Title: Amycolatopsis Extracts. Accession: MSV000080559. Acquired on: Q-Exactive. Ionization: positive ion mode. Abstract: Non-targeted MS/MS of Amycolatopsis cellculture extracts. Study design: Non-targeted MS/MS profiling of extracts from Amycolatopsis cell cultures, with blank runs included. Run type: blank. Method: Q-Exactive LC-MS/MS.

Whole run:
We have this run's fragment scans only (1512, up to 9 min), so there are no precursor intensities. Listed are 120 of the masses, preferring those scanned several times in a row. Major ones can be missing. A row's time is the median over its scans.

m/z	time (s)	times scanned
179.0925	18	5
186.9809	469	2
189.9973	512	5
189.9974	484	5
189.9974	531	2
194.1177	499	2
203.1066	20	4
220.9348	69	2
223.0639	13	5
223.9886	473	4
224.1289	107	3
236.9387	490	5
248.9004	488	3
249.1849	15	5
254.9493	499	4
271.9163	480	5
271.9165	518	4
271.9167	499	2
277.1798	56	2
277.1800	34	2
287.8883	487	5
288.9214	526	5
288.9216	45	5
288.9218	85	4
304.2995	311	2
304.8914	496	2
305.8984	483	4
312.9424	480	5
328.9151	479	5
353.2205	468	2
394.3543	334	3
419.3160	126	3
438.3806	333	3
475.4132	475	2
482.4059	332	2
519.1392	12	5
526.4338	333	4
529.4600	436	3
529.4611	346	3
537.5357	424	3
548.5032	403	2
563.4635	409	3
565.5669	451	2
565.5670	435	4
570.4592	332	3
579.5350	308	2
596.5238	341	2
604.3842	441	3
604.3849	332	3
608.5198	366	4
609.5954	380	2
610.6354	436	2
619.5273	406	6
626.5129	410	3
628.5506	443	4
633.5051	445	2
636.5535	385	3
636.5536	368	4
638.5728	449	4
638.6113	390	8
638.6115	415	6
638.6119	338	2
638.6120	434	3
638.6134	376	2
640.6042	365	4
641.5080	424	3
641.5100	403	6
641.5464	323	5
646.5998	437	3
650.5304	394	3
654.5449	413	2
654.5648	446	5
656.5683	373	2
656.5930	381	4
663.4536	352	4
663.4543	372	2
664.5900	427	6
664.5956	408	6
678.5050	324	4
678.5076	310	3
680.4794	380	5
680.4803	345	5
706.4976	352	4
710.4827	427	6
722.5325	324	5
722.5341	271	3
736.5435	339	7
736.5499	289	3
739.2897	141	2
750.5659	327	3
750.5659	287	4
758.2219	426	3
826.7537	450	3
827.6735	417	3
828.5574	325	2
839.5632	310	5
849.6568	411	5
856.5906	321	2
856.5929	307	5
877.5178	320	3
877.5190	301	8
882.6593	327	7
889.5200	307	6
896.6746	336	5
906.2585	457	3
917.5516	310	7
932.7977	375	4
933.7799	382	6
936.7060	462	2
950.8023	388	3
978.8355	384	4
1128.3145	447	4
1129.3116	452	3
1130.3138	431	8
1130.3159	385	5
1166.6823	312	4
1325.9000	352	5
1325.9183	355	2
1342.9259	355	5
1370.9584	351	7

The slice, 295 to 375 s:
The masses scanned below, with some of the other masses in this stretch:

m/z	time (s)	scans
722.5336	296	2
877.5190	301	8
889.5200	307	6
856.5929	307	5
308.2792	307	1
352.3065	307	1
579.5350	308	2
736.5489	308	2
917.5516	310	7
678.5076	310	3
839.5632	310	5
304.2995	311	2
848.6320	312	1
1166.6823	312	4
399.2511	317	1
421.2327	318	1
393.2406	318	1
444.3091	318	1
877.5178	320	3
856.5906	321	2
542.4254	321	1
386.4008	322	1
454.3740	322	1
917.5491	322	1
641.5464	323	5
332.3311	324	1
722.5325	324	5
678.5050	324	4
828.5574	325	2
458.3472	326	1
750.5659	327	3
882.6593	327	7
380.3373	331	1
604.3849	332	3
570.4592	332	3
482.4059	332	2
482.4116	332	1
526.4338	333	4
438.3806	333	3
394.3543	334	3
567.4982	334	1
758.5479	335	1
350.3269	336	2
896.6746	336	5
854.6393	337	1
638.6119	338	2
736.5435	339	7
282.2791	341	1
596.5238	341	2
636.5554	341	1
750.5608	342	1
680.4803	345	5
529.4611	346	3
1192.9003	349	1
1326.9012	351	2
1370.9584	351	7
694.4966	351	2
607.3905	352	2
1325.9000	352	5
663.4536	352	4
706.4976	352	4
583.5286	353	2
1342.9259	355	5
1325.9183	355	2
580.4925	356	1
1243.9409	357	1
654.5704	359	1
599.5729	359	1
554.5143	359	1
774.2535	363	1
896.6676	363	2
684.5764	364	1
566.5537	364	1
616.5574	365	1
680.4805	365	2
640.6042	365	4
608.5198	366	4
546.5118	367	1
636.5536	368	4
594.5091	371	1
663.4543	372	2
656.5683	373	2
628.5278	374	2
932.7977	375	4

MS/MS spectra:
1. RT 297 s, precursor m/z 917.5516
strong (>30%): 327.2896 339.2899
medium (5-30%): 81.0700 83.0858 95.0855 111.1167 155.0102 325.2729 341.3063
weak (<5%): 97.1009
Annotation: C44H87O15P2+; most likely C44H86O15P2 as [M+H]+. No structure assigned. Estimated probability 0.72.
Peaks:
  341.3063: C21H41O3+
  339.2899: C21H39O3+
  327.2896: C20H39O3+
  325.2729: C20H37O3+
  155.0102: C3H8O5P+
  111.1167: C8H15+
  97.1009: C7H13+
  95.0855: C7H11+
  83.0858: C6H11+
  81.0700: C6H9+

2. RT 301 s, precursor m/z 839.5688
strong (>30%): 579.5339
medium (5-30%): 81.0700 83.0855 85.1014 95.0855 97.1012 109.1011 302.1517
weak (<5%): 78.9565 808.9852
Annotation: [M+H]+ of PI 34:0, C43H83O13P. Estimated probability 0.92.
Peaks:
  579.5339: C37H71O4+
  109.1011: C8H13+
  97.1012: C7H13+
  95.0855: C7H11+
  85.1014: C6H13+
  83.0855: C6H11+
  81.0700: C6H9+

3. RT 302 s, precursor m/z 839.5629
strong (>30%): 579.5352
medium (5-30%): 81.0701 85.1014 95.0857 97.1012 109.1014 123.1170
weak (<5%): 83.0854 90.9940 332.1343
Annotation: [M+H]+ of PI 34:0, C43H83O13P. Estimated probability 0.92.
Peaks:
  579.5352: C37H71O4+
  123.1170: C9H15+
  109.1014: C8H13+
  97.1012: C7H13+
  95.0857: C7H11+
  85.1014: C6H13+
  83.0854: C6H11+
  81.0701: C6H9+

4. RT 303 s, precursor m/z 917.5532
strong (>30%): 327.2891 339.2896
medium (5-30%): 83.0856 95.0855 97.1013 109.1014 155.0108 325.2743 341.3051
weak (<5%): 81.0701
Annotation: C44H87O15P2+; most likely C44H86O15P2 as [M+H]+. No structure assigned. Estimated probability 0.72.
Peaks:
  341.3051: C21H41O3+
  339.2896: C21H39O3+
  327.2891: C20H39O3+
  325.2743: C20H37O3+
  155.0108: C3H8O5P+
  109.1014: C8H13+
  97.1013: C7H13+
  95.0855: C7H11+
  83.0856: C6H11+

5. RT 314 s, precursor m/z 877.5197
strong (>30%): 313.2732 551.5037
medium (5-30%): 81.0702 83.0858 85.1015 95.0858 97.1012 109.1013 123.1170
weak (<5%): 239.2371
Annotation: Probably PI 34:0, C43H83O13P, as [M+K]+. Another ion of the same compound would help confirm this. Estimated probability 0.88.
Peaks:
  551.5037: C35H67O4+
  313.2732: C19H37O3+
  123.1170: C9H15+
  109.1013: C8H13+
  97.1012: C7H13+
  95.0858: C7H11+
  85.1015: C6H13+
  83.0858: C6H11+
  81.0702: C6H9+

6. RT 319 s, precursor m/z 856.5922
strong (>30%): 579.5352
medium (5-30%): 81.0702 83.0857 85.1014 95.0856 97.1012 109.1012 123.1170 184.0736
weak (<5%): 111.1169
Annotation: Elutes with scan 5, and the two masses fit one molecule, C43H83O13P, as [M+K]+ there and [M+NH4]+ here. [M+NH4]+ of PI 34:0, C43H83O13P (rule-based lipid annotation).
Peaks:
  579.5352: C37H71O4+
  123.1170: C9H15+
  109.1012: C8H13+
  97.1012: C7H13+
  95.0856: C7H11+
  85.1014: C6H13+
  83.0857: C6H11+
  81.0702: C6H9+

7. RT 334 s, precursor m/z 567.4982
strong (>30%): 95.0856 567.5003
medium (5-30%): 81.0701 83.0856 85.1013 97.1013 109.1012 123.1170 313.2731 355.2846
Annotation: Best ion formula, uncertain: C35H67O5+.
Peaks:
  567.5003: C35H67O5+ (precursor)
  355.2846: C21H39O4+
  313.2731: C19H37O3+
  123.1170: C9H15+
  109.1012: C8H13+
  97.1013: C7H13+
  95.0856: C7H11+
  85.1013: C6H13+
  83.0856: C6H11+
  81.0701: C6H9+

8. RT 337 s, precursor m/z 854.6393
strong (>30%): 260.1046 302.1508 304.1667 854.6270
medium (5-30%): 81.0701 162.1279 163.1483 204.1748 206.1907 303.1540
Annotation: By mass alone: 163.1483 C12H19+, 162.1279 C11H16N+, 81.0701 C6H9+. No confident formula. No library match.

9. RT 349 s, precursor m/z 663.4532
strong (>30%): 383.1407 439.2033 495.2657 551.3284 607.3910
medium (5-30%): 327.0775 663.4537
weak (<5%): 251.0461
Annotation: Neutral formula C42H63O4P ([M+H]+); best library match Tris(2,4-di-tert-butylphenyl)phosphate, SMILES CC(C)(C)c1ccc(OP(=O)(Oc2ccc(C(C)(C)C)cc2C(C)(C)C)Oc2ccc(C(C)(C)C)cc2C(C)(C)C)c(C(C)(C)C)c1. Class: Organic acids and derivatives > Organic phosphoric acids and derivatives.
Peaks:
  663.4537: C42H64O4P+ (precursor)
  607.3910: C38H56O4P+ (C4H8 lost)
  551.3284: C34H48O4P+
  495.2657: C30H40O4P+
  439.2033: C26H32O4P+
  383.1407: C22H24O4P+

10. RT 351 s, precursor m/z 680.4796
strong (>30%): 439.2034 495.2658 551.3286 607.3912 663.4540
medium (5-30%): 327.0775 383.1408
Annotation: Likely Tris(2,4-di-tert-butylphenyl)phosphate, CC(C)(C)c1ccc(OP(=O)(Oc2ccc(C(C)(C)C)cc2C(C)(C)C)Oc2ccc(C(C)(C)C)cc2C(C)(C)C)c(C(C)(C)C)c1 (C42H63O4P, [M+NH4]+). Estimated probability 0.84. Class: Organic phosphoric acids and derivatives.
Peaks:
  663.4540: C42H64O4P+ (NH3 lost)
  607.3912: C38H56O4P+ (C4H11N lost)
  551.3286: C34H48O4P+
  495.2658: C30H40O4P+
  439.2034: C26H32O4P+
  383.1408: C22H24O4P+
  327.0775: C18H16O4P+
Candidates for C42H63O4P [M+NH4]+, with the chance of each:
  0.84 Tris(2,4-di-tert-butylphenyl)phosphate, CC(C)(C)c1ccc(OP(=O)(Oc2ccc(C(C)(C)C)cc2C(C)(C)C)Oc2ccc(C(C)(C)C)cc2C(C)(C)C)c(C(C)(C)C)c1
  0.16 other

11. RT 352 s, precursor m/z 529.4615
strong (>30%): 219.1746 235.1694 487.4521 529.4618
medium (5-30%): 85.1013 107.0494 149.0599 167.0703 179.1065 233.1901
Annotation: Best ion formula, uncertain: C35H61O3+. Estimated probability 0.69.
Peaks:
  529.4618: C35H61O3+ (precursor)
  487.4521: C33H59O2+ (C2H2O lost)
  235.1694: C15H23O2+
  233.1901: C16H25O+
  219.1746: C15H23O+
  179.1065: C11H15O2+
  167.0703: C9H11O3+
  149.0599: C9H9O2+
  107.0494: C7H7O+
  85.1013: C6H13+

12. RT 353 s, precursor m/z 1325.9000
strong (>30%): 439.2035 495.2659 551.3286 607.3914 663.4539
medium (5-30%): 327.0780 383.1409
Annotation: Elutes with scan 9, and together they fit one molecule, C42H63O4P, as [M+H]+ there and [2M+H]+ here. Likely Tris(2,4-di-tert-butylphenyl)phosphate, CC(C)(C)c1ccc(OP(=O)(Oc2ccc(C(C)(C)C)cc2C(C)(C)C)Oc2ccc(C(C)(C)C)cc2C(C)(C)C)c(C(C)(C)C)c1 (C42H63O4P, [2M+H]+). Another ion of the same compound would help confirm this. Estimated probability 0.74.

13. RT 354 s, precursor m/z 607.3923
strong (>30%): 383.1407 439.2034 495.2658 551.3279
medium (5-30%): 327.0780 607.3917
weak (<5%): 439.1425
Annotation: C38H56O4P+; most likely C38H55O4P as [M+H]+. No structure assigned. Estimated probability 0.86.
Peaks:
  607.3917: C38H56O4P+ (precursor)
  551.3279: C34H48O4P+ (C4H8 lost)
  495.2658: C30H40O4P+
  439.2034: C26H32O4P+
  383.1407: C22H24O4P+
Candidates for C38H55O4P [M+H]+, with the chance of each:
  0.16 CC(C)(C)c1ccc(OP(=O)(Oc2ccc(C(C)(C)C)cc2C(C)(C)C)Oc2ccc(C(C)(C)C)cc2C(C)(C)C)cc1 (in silico)
  0.04 (2-tert-butylphenyl) bis(2,4-ditert-butylphenyl) phosphate, CC(C)(C)c1ccc(OP(=O)(Oc2ccccc2C(C)(C)C)Oc2ccc(C(C)(C)C)cc2C(C)(C)C)c(C(C)(C)C)c1
  0.80 other

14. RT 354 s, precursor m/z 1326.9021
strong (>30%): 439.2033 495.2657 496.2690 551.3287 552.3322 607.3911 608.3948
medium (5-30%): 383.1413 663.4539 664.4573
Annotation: C72H128NO20+; most likely C36H62O10 as [2M+NH4]+. No structure assigned. Another ion of the same compound would help confirm this. Estimated probability 0.79.
Peaks:
  495.2657: C37H35O+
  439.2033: C33H27O+
  383.1413: C29H19O+

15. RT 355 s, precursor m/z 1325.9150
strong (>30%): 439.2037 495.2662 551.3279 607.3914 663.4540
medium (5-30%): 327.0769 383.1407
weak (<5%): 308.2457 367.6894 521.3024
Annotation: Ion formula C84H127O8P2+; adduct and structure open. Another ion of the same compound would help confirm this. Much of the strong signal is not assigned to this ion.

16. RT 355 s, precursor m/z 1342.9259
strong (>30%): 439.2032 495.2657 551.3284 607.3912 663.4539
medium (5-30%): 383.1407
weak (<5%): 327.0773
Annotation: Elutes with scan 9, and together they fit one molecule, C42H63O4P, as [M+H]+ there and [2M+NH4]+ here. The ion is then C84H130NO8P2+.

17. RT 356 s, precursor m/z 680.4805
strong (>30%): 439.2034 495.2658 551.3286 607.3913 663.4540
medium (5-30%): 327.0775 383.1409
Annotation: Likely Tris(2,4-di-tert-butylphenyl)phosphate, CC(C)(C)c1ccc(OP(=O)(Oc2ccc(C(C)(C)C)cc2C(C)(C)C)Oc2ccc(C(C)(C)C)cc2C(C)(C)C)c(C(C)(C)C)c1 (C42H63O4P, [M+NH4]+). Estimated probability 0.84. Class: Organic phosphoric acids and derivatives.
Peaks:
  663.4540: C42H64O4P+ (NH3 lost)
  607.3913: C38H56O4P+ (C4H11N lost)
  551.3286: C34H48O4P+
  495.2658: C30H40O4P+
  439.2034: C26H32O4P+
  383.1409: C22H24O4P+
  327.0775: C18H16O4P+
Candidates for C42H63O4P [M+NH4]+, with the chance of each:
  0.84 Tris(2,4-di-tert-butylphenyl)phosphate, CC(C)(C)c1ccc(OP(=O)(Oc2ccc(C(C)(C)C)cc2C(C)(C)C)Oc2ccc(C(C)(C)C)cc2C(C)(C)C)c(C(C)(C)C)c1
  0.16 other

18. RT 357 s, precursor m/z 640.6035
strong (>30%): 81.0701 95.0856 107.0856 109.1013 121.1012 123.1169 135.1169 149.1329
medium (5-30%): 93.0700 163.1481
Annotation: Candidate ion formulas, none certain: C43H78NO2+, score 0.75. If right, neutral C43H74O2, [M+NH4]+. Under C43H78NO2+: assigned ions: 163.1481 C12H19+, 149.1329 C11H17+, 135.1169 C10H15+, 123.1169 C9H15+, 121.1012 C9H13+, 109.1013 C8H13+, 107.0856 C8H11+, 95.0856 C7H11+, 93.0700 C7H9+, 81.0701 C6H9+. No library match.

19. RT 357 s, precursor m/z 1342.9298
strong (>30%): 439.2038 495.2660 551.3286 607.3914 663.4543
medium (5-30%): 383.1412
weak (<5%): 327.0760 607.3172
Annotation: Comes out with scan 9, and the two masses fit one molecule, C42H63O4P, as [M+H]+ there and [2M+NH4]+ here. That would make the ion C84H130NO8P2+.

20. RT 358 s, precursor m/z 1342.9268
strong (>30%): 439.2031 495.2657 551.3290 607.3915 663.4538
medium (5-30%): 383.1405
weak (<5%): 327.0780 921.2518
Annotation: Elutes with scan 9, and the two masses fit one molecule, C42H63O4P, as [M+H]+ there and [2M+NH4]+ here. The ion is then C84H130NO8P2+.

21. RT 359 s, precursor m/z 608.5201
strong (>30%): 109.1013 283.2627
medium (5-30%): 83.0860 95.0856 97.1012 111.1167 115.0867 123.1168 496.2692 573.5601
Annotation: By mass alone: 123.1168 C9H15+, 115.0867 C5H11N2O+, 111.1167 C8H15+, 109.1013 C8H13+, 97.1012 C7H13+, 95.0856 C7H11+, 83.0860 C6H11+. No confident formula. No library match.

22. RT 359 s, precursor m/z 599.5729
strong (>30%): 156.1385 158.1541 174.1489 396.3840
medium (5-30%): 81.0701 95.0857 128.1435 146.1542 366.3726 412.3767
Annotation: Level 4: C36H74N2O4 | [M+H]+.
Peaks:
  412.3767: C25H50NO3+
  396.3840: C25H50NO2+
  366.3726: C24H48NO+
  174.1489: C9H20NO2+
  158.1541: C9H20NO+
  156.1385: C9H18NO+
  146.1542: C8H20NO+
  128.1435: C8H18N+
  95.0857: C7H11+
  81.0701: C6H9+

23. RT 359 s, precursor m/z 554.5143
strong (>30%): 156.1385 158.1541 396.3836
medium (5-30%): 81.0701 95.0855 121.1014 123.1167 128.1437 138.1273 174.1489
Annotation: Best ion formula, uncertain: C34H68NO4+. Estimated probability 0.84.
Peaks:
  396.3836: C25H50NO2+
  174.1489: C9H20NO2+
  158.1541: C9H20NO+
  156.1385: C9H18NO+
  138.1273: C9H16N+
  128.1437: C8H18N+
  123.1167: C9H15+
  121.1014: C9H13+
  95.0855: C7H11+
  81.0701: C6H9+

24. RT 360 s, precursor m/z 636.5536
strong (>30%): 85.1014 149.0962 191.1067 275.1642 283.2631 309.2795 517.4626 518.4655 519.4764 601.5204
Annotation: Best ion formula, uncertain: C39H74NO5+. This scan alone may not settle the call. Estimated probability 0.68.
Peaks:
  601.5204: C39H69O4+ (H2O + NH3 lost)
  519.4764: C34H63O3+
  517.4626: C34H61O3+
  309.2795: C20H37O2+
  283.2631: C18H35O2+
  275.1642: C17H23O3+
  191.1067: C12H15O2+
  149.0962: C10H13O+
  85.1014: C6H13+

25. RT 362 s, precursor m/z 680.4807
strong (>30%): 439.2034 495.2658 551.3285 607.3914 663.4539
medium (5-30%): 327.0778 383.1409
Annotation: Likely Tris(2,4-di-tert-butylphenyl)phosphate, CC(C)(C)c1ccc(OP(=O)(Oc2ccc(C(C)(C)C)cc2C(C)(C)C)Oc2ccc(C(C)(C)C)cc2C(C)(C)C)c(C(C)(C)C)c1 (C42H63O4P, [M+NH4]+). Estimated probability 0.84. Class: Organic phosphoric acids and derivatives.
Peaks:
  663.4539: C42H64O4P+ (NH3 lost)
  607.3914: C38H56O4P+ (C4H11N lost)
  551.3285: C34H48O4P+
  495.2658: C30H40O4P+
  439.2034: C26H32O4P+
  383.1409: C22H24O4P+
  327.0778: C18H16O4P+
Candidates for C42H63O4P [M+NH4]+, with the chance of each:
  0.84 Tris(2,4-di-tert-butylphenyl)phosphate, CC(C)(C)c1ccc(OP(=O)(Oc2ccc(C(C)(C)C)cc2C(C)(C)C)Oc2ccc(C(C)(C)C)cc2C(C)(C)C)c(C(C)(C)C)c1
  0.16 other

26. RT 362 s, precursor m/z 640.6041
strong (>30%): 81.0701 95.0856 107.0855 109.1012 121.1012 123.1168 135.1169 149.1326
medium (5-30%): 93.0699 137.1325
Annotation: Candidate ion formulas, none certain: C43H78NO2+, score 0.75. Under C43H78NO2+: fragments: 149.1326 C11H17+, 137.1325 C10H17+, 135.1169 C10H15+, 123.1168 C9H15+, 121.1012 C9H13+, 109.1012 C8H13+, 107.0855 C8H11+, 95.0856 C7H11+, 93.0699 C7H9+, 81.0701 C6H9+. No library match.

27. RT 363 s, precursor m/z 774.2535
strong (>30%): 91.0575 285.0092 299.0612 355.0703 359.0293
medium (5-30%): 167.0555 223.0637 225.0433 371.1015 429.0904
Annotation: Reads as siloxane background ion. Estimated probability 0.95.

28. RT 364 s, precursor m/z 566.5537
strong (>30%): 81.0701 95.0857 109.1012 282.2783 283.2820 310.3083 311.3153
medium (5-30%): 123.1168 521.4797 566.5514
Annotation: By mass alone: 123.1168 C9H15+, 109.1012 C8H13+, 95.0857 C7H11+, 81.0701 C6H9+. Candidate ion formulas, none certain: C36H72NO3+, score 0.50. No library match.

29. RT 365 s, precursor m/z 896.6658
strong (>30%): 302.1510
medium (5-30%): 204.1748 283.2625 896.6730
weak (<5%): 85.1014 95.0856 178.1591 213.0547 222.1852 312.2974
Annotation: Best ion formula, uncertain: C45H95NNaO14+. Another ion of the same compound would help confirm this. Estimated probability 0.68.
Peaks:
  896.6730: C45H95NNaO14+ (precursor)
  283.2625: C18H35O2+
  222.1852: C14H24NO+
  204.1748: C14H22N+

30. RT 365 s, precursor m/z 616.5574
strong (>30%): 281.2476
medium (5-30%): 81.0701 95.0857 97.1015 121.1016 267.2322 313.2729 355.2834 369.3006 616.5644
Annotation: By mass alone: 121.1016 C9H13+, 97.1015 C7H13+, 95.0857 C7H11+, 81.0701 C6H9+. Candidate ion formulas, none certain: C36H74NO6+, score 0.18. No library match.

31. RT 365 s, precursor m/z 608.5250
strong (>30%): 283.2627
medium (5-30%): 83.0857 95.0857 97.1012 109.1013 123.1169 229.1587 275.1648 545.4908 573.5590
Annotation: Best ion formula, uncertain: C37H70NO5+. Estimated probability 0.58.
Peaks:
  545.4908: C36H65O3+ (CH5NO2 lost)
  283.2627: C18H35O2+
  275.1648: C17H23O3+
  229.1587: C16H21O+
  123.1169: C9H15+
  109.1013: C8H13+
  97.1012: C7H13+
  95.0857: C7H11+
  83.0857: C6H11+

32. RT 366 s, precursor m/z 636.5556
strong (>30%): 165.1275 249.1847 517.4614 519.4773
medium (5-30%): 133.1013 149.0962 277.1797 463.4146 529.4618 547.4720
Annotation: C39H74NO5+; most likely C39H70O5 as [M+NH4]+. No structure assigned. This scan alone may not settle the call. Estimated probability 0.76.
Peaks:
  547.4720: C35H63O4+ (C4H11NO lost)
  519.4773: C34H63O3+
  517.4614: C34H61O3+
  463.4146: C30H55O3+
  277.1797: C17H25O3+
  249.1847: C16H25O2+
  165.1275: C11H17O+
  149.0962: C10H13O+
  133.1013: C10H13+

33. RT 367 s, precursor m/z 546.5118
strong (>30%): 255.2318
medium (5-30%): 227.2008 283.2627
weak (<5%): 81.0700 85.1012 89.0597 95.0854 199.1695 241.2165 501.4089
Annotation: C32H68NO5+; most likely C32H64O5 as [M+NH4]+. No structure assigned. Estimated probability 0.88. Class: Fatty Acyls.
Peaks:
  283.2627: C18H35O2+
  255.2318: C16H31O2+
  241.2165: C15H29O2+
  227.2008: C14H27O2+
Candidates for C32H64O5 [M+NH4]+, with the chance of each:
  0.11 2-[2-(2-tetradecoxyethoxy)ethoxy]ethyl dodecanoate, CCCCCCCCCCCCCCOCCOCCOCCOC(=O)CCCCCCCCCCC
  0.08 CCCCCCCCCCCCCC(=O)OCCOCCOCCOCCCCCCCCCCCC (in silico)
  0.04 CCCCCCCCCCCCCCCCCCCCCCCCCC(=O)OCCOCCOCCO (in silico)
  0.77 other

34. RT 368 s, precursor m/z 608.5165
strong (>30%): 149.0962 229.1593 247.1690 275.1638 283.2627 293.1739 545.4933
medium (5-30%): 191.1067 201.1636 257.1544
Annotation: No confident formula. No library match.

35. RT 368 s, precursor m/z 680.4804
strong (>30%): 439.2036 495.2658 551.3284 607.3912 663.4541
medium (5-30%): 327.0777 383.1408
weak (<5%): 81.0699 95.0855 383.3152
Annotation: Likely Tris(2,4-di-tert-butylphenyl)phosphate, CC(C)(C)c1ccc(OP(=O)(Oc2ccc(C(C)(C)C)cc2C(C)(C)C)Oc2ccc(C(C)(C)C)cc2C(C)(C)C)c(C(C)(C)C)c1 (C42H63O4P, [M+NH4]+). Estimated probability 0.84. Class: Organic phosphoric acids and derivatives.
Peaks:
  663.4541: C42H64O4P+ (NH3 lost)
  607.3912: C38H56O4P+ (C4H11N lost)
  551.3284: C34H48O4P+
  495.2658: C30H40O4P+
  439.2036: C26H32O4P+
  383.1408: C22H24O4P+
  327.0777: C18H16O4P+
Candidates for C42H63O4P [M+NH4]+, with the chance of each:
  0.84 Tris(2,4-di-tert-butylphenyl)phosphate, CC(C)(C)c1ccc(OP(=O)(Oc2ccc(C(C)(C)C)cc2C(C)(C)C)Oc2ccc(C(C)(C)C)cc2C(C)(C)C)c(C(C)(C)C)c1
  0.16 other

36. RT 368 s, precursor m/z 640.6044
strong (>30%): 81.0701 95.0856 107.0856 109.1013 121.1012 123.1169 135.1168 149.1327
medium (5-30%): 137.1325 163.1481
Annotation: Candidate ion formulas, none certain: C43H78NO2+, score 0.75. Under C43H78NO2+: fragments: 163.1481 C12H19+, 149.1327 C11H17+, 137.1325 C10H17+, 135.1168 C10H15+, 123.1169 C9H15+, 121.1012 C9H13+, 109.1013 C8H13+, 107.0856 C8H11+, 95.0856 C7H11+, 81.0701 C6H9+. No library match.

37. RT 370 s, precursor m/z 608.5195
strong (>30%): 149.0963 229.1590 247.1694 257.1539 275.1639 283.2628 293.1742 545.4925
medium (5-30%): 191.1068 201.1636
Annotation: No confident formula. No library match.

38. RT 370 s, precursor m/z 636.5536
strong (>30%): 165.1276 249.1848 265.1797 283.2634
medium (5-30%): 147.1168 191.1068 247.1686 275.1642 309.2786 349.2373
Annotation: C39H74NO5+; most likely C39H70O5 as [M+NH4]+. No structure assigned. This scan alone may not settle the call. Estimated probability 0.73.
Peaks:
  349.2373: C21H33O4+
  309.2786: C20H37O2+
  283.2634: C18H35O2+
  275.1642: C17H23O3+
  265.1797: C16H25O3+
  249.1848: C16H25O2+
  247.1686: C16H23O2+
  191.1068: C12H15O2+
  165.1276: C11H17O+
  147.1168: C11H15+

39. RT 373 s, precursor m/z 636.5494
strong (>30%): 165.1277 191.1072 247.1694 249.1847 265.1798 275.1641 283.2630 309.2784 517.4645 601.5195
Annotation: No confident formula. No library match.

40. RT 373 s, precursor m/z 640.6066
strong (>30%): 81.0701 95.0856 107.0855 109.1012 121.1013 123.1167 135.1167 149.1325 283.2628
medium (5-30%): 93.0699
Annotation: Candidate ion formulas, none certain: C43H78NO2+, score 0.71. If right, neutral C43H74O2, [M+NH4]+. Under C43H78NO2+: peaks explained: 283.2628 C18H35O2+, 149.1325 C11H17+, 135.1167 C10H15+, 123.1167 C9H15+, 121.1013 C9H13+, 109.1012 C8H13+, 107.0855 C8H11+, 95.0856 C7H11+, 93.0699 C7H9+, 81.0701 C6H9+. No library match.

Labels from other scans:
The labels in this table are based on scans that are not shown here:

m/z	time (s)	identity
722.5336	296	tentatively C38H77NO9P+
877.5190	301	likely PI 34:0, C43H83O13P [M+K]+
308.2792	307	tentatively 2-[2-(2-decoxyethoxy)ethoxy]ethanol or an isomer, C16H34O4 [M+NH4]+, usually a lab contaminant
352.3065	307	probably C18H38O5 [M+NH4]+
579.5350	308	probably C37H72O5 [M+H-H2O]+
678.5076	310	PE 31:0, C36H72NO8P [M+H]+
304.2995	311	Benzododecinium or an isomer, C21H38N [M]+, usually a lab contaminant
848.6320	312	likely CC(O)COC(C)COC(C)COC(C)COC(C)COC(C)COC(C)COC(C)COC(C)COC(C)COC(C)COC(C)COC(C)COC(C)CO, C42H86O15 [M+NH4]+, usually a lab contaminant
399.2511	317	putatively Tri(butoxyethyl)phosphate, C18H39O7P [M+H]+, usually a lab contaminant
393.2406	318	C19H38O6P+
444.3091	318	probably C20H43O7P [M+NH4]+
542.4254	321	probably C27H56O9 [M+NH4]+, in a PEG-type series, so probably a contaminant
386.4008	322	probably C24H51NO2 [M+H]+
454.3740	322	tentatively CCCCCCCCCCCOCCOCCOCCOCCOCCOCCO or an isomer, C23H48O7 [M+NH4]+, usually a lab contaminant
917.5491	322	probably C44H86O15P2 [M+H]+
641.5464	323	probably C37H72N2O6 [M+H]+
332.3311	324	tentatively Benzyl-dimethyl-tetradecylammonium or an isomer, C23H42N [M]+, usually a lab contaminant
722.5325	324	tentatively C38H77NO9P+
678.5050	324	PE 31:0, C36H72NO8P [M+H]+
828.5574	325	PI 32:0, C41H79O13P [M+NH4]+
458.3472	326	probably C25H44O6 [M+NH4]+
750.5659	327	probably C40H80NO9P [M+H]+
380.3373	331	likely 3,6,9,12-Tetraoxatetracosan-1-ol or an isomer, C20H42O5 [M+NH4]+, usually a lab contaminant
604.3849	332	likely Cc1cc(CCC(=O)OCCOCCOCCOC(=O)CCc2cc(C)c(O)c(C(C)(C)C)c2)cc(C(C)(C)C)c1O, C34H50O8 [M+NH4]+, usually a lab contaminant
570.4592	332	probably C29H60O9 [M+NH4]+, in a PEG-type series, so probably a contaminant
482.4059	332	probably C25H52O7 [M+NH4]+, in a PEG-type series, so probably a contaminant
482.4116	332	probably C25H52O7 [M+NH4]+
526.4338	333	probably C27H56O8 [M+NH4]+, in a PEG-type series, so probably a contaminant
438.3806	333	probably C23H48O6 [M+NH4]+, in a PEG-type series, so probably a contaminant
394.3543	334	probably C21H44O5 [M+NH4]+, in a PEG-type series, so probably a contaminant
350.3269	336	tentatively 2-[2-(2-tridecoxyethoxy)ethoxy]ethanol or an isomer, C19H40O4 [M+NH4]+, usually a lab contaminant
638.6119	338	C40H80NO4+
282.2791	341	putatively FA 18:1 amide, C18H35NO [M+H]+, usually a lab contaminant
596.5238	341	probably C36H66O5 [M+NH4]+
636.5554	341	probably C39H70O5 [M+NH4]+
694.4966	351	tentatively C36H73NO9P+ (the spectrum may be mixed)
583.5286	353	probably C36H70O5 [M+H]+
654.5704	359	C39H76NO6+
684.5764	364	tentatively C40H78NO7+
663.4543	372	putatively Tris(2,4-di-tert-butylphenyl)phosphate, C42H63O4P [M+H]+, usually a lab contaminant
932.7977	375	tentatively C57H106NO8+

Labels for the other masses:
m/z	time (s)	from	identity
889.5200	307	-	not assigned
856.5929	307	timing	probably [M+NH4]+ of the molecule that gives 839.5632 (PI 34:0)
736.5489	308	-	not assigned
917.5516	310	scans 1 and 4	probably C44H86O15P2 [M+H]+
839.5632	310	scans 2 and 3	PI 34:0, C43H83O13P [M+H]+
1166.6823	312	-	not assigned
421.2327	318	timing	probably [M+Na]+ of the molecule that gives 399.2511 (putatively Tri(butoxyethyl)phosphate), usually a lab contaminant
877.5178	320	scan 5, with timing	probably [M+K]+ of the molecule that gives 856.5906 (PI 34:0)
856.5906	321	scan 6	PI 34:0, C43H83O13P [M+NH4]+
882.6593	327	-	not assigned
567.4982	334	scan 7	tentatively C35H67O5+
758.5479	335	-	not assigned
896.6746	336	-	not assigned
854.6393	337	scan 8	not assigned
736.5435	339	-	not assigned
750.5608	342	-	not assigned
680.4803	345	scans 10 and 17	likely Tris(2,4-di-tert-butylphenyl)phosphate, C42H63O4P [M+NH4]+, usually a lab contaminant
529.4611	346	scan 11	tentatively C35H61O3+
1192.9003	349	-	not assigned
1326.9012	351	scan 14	probably C36H62O10 [2M+NH4]+
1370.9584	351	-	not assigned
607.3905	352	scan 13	probably C38H55O4P [M+H]+
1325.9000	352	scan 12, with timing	probably [2M+H]+ of the molecule that gives 663.4536 (putatively Tris(2,4-di-tert-butylphenyl)phosphate), usually a lab contaminant
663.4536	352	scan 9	putatively Tris(2,4-di-tert-butylphenyl)phosphate, C42H63O4P [M+H]+, usually a lab contaminant
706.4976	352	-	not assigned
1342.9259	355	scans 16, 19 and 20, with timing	probably [2M+NH4]+ of the molecule that gives 663.4536 (putatively Tris(2,4-di-tert-butylphenyl)phosphate), usually a lab contaminant
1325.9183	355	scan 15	probably C84H127O8P2+ (the spectrum may be mixed)
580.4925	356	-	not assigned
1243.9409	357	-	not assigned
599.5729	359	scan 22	probably C36H74N2O4 [M+H]+
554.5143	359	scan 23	tentatively C34H68NO4+
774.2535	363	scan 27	probably a siloxane background ion
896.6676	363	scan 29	tentatively C45H95NNaO14+
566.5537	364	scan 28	not assigned
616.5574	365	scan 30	not assigned
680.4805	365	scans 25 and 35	likely Tris(2,4-di-tert-butylphenyl)phosphate, C42H63O4P [M+NH4]+, usually a lab contaminant
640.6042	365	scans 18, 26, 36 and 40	not assigned
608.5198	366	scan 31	tentatively C37H70NO5+
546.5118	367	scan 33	probably C32H64O5 [M+NH4]+
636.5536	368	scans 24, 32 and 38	probably C39H70O5 [M+NH4]+
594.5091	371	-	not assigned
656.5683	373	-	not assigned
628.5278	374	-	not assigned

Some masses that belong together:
- At 310 s, 2 masses probably come from one molecule, PI 34:0 (C43H83O13P): 839.5632 [M+H]+ and 856.5929 [M+NH4]+.
- At 317 s, 2 masses probably come from one molecule, putatively Tri(butoxyethyl)phosphate (C18H39O7P), usually a lab contaminant: 399.2511 [M+H]+ and 421.2327 [M+Na]+.
- At 321 s, 2 masses probably come from one molecule, PI 34:0 (C43H83O13P): 856.5906 [M+NH4]+ and 877.5178 [M+K]+.
- At 352 s, 3 masses probably come from one molecule, putatively Tris(2,4-di-tert-butylphenyl)phosphate (C42H63O4P), usually a lab contaminant: 663.4536 [M+H]+, 1325.9000 [2M+H]+ and 1342.9259 [2M+NH4]+.